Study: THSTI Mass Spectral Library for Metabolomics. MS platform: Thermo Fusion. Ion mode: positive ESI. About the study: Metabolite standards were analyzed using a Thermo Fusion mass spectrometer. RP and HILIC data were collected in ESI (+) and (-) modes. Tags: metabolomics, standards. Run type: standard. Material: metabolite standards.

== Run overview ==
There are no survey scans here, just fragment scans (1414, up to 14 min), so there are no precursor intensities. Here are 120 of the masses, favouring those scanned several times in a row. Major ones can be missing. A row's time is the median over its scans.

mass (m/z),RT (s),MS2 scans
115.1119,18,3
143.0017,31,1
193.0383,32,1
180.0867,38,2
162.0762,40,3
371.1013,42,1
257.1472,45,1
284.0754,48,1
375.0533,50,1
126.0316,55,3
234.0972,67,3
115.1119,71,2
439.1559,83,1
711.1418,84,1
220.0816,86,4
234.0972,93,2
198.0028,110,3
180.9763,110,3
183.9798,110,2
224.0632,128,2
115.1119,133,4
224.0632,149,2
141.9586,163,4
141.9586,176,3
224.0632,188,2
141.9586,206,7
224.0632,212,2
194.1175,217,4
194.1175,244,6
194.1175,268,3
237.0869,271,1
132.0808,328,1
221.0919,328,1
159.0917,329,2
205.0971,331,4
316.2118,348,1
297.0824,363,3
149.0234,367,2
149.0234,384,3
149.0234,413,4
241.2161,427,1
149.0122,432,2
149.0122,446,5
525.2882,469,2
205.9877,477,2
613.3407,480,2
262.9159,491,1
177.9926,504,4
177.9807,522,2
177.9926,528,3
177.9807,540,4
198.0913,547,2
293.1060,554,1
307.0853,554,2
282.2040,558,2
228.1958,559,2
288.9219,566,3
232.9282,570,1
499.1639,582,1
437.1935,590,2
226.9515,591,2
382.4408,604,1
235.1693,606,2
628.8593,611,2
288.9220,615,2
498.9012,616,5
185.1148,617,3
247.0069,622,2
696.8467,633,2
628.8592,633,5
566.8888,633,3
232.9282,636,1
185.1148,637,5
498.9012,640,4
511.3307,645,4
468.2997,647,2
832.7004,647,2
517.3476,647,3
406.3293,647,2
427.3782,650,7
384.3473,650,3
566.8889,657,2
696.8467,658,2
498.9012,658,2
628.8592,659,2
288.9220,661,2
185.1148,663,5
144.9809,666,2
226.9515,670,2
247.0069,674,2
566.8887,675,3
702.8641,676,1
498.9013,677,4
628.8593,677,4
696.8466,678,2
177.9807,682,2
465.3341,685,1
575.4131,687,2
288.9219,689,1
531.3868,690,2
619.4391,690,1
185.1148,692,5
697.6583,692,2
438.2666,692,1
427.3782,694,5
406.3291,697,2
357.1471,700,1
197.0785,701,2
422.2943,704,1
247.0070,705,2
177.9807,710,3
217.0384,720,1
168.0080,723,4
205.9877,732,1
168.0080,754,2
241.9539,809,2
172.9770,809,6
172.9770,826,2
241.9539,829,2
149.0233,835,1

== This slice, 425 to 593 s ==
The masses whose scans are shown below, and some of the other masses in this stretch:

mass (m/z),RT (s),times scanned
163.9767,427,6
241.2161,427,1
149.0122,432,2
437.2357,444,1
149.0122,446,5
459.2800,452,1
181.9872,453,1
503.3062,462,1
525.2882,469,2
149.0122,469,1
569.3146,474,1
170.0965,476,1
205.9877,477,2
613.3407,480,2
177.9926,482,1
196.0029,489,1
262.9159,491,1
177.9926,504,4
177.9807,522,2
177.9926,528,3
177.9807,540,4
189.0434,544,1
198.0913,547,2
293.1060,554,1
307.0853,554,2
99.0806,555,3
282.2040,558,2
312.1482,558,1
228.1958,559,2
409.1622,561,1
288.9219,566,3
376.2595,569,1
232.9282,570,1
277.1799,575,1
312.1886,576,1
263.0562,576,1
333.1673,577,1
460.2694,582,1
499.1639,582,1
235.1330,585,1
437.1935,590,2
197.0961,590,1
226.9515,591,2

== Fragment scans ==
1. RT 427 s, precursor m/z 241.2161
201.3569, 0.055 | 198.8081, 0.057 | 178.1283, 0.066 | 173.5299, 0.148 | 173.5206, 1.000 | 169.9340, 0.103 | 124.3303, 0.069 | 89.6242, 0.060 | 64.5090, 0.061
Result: Ion formula probably C15H29O2+. Some main peaks are unassigned, so the spectrum may be mixed.

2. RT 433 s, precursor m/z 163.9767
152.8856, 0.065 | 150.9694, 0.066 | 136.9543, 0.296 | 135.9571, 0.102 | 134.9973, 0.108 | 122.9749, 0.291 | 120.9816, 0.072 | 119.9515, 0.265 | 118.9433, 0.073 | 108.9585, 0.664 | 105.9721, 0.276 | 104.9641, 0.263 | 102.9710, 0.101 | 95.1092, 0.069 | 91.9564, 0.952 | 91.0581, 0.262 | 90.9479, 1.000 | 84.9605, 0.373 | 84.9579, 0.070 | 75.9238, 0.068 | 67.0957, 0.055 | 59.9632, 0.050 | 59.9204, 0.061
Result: Likely inorganic or metal-containing ion.

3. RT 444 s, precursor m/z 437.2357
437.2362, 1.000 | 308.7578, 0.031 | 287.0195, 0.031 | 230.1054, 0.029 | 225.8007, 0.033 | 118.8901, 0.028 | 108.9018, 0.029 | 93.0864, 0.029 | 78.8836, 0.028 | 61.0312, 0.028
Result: Ion formula probably C18H38NaO10+. Another ion of the same compound would help confirm this.

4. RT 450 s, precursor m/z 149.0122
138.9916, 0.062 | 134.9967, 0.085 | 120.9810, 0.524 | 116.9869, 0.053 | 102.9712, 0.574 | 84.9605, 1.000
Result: Likely inorganic or metal-containing ion.

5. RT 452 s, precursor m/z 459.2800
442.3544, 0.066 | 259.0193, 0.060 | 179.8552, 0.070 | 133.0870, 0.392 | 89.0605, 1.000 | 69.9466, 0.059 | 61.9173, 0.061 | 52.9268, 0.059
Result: Likely decaethylene glycol, OCCOCCOCCOCCOCCOCCOCCOCCOCCOCCO (C20H42O11, [M+H]+). Class: Organooxygen compounds.
Chance of each structure for C20H42O11 [M+H]+: decaethylene glycol, OCCOCCOCCOCCOCCOCCOCCOCCOCCOCCO (0.84); something else (0.16)
Annotated peaks: 89.0605 = C4H9O2+; 133.0870 = C6H13O3+

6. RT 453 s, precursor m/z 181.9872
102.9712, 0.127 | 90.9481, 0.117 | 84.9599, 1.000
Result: Likely inorganic or metal-containing ion. A better scan would help confirm this.

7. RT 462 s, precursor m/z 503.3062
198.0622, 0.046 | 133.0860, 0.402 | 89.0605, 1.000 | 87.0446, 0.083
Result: Likely undecaethylene glycol, OCCOCCOCCOCCOCCOCCOCCOCCOCCOCCOCCO (C22H46O12, [M+H]+). Class: Organooxygen compounds.
Chance of each structure for C22H46O12 [M+H]+: undecaethylene glycol, OCCOCCOCCOCCOCCOCCOCCOCCOCCOCCOCCO (0.86); something else (0.14)
Annotated peaks: 87.0446 = C4H7O2+; 89.0605 = C4H9O2+; 133.0860 = C6H13O3+

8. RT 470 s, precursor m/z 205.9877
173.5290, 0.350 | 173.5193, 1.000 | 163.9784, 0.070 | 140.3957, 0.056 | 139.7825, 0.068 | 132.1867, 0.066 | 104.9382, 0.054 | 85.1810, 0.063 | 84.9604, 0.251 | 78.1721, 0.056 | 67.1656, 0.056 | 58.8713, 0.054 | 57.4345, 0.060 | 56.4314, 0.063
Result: Likely inorganic or metal-containing ion. A better scan would help confirm this.

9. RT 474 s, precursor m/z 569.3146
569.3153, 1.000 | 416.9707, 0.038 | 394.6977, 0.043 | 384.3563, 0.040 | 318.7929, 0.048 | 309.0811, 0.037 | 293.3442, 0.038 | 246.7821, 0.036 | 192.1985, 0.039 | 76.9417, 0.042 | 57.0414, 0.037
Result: Composition C24H50NaO13+; not identified further. Another ion of the same compound would help confirm this.

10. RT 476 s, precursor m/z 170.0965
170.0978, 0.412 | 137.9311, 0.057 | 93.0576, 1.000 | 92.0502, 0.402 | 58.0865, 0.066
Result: Composition C12H12N+; not identified further. Class: Benzene and substituted derivatives.
Annotated peaks: 92.0502 = C6H6N+; 93.0576 = C6H7N+•; 170.0978 = precursor

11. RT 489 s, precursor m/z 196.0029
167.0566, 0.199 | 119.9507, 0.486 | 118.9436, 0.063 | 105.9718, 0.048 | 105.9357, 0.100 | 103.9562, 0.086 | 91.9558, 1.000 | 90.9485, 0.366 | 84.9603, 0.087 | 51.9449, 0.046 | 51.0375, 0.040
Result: Likely inorganic or metal-containing ion.

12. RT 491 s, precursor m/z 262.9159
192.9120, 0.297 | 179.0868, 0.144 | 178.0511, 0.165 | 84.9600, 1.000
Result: Ion formula probably C5H5BrNaO6+. Some main peaks are unassigned, so the spectrum may be mixed.

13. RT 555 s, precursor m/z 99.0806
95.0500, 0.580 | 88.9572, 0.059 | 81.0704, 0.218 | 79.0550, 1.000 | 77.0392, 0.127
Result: C6H11O+; most likely C6H10O as [M+H]+. No structure assigned.

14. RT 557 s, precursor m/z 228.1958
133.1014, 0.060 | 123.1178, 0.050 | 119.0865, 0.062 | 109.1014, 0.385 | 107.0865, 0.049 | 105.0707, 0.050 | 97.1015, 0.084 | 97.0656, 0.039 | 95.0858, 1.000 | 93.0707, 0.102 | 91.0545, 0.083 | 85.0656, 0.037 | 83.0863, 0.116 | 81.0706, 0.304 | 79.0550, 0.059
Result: Composition C13H26NO2+; not identified further.
Annotated peaks: 79.0550 = C6H7+; 81.0706 = C6H9+; 83.0863 = C6H11+; 91.0545 = C7H7+; 93.0707 = C7H9+; 95.0858 = C7H11+; 97.1015 = C7H13+; 105.0707 = C8H9+; 107.0865 = C8H11+; 109.1014 = C8H13+; 119.0865 = C9H11+; 123.1178 = C9H15+; 133.1014 = C10H13+

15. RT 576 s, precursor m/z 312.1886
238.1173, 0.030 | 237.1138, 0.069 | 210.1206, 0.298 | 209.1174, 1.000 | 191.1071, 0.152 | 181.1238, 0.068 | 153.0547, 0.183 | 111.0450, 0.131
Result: C17H27O5+; most likely C17H26O5 as [M+H]+. No structure assigned. The selected precursor is its M+1 isotope peak.

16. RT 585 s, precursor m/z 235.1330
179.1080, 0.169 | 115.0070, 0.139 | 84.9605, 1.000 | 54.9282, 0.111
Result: Ion formula probably C14H19O3+. A better scan would help confirm this. Some main peaks are unassigned, so the spectrum may be mixed.

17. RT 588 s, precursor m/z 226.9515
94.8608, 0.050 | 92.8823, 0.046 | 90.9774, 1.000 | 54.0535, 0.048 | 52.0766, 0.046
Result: Likely salt cluster ion.

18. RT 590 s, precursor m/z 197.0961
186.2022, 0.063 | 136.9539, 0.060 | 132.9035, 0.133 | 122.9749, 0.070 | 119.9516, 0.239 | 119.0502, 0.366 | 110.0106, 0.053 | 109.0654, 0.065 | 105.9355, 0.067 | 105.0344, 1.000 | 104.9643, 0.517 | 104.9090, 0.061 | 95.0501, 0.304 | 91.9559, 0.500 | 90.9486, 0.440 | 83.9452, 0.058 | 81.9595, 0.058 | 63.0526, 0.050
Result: C14H13O+; most likely C14H12O as [M+H]+. No structure assigned. Some main peaks are unassigned, so the spectrum may be mixed.

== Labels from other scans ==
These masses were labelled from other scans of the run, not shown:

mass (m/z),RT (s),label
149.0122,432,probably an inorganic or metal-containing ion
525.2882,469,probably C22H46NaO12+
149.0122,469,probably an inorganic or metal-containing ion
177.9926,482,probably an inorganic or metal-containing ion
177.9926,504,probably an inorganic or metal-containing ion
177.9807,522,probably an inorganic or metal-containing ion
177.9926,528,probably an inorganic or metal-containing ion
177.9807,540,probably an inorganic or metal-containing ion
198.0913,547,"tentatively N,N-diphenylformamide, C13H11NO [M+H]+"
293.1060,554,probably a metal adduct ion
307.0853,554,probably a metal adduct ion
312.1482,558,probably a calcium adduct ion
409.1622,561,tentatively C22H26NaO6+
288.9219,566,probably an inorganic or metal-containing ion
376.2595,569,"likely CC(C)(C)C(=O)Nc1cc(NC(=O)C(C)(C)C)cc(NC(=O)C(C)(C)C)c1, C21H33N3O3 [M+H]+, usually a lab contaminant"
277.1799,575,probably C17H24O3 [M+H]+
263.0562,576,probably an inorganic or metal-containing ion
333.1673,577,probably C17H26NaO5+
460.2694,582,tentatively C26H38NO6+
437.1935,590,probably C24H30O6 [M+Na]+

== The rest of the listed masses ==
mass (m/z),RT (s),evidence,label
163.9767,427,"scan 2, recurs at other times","probably an inorganic or metal-containing ion (perhaps background, or a peak's tail)"
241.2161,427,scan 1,tentatively C15H29O2+ (the spectrum may be mixed)
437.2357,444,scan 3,tentatively C18H38NaO10+
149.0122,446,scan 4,probably an inorganic or metal-containing ion
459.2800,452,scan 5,"likely decaethylene glycol, C20H42O11 [M+H]+, usually a lab contaminant"
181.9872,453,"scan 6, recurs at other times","probably an inorganic or metal-containing ion (perhaps background, or a peak's tail)"
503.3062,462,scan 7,"likely undecaethylene glycol, C22H46O12 [M+H]+, usually a lab contaminant"
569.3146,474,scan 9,probably C24H50NaO13+
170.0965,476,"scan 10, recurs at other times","C12H12N+ (perhaps background, or a peak's tail)"
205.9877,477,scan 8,probably an inorganic or metal-containing ion
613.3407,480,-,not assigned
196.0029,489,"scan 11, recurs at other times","probably an inorganic or metal-containing ion (perhaps background, or a peak's tail)"
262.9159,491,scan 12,tentatively C5H5BrNaO6+ (the spectrum may be mixed)
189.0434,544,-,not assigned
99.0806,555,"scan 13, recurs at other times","probably C6H10O [M+H]+ (perhaps background, or a peak's tail)"
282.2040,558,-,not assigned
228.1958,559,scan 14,C13H26NO2+
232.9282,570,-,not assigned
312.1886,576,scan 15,perhaps an isotope peak of C17H27O5+
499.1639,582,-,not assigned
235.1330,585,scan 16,tentatively C14H19O3+ (the spectrum may be mixed)
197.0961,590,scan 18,probably C14H12O [M+H]+ (the spectrum may be mixed)
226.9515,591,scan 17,probably a salt cluster ion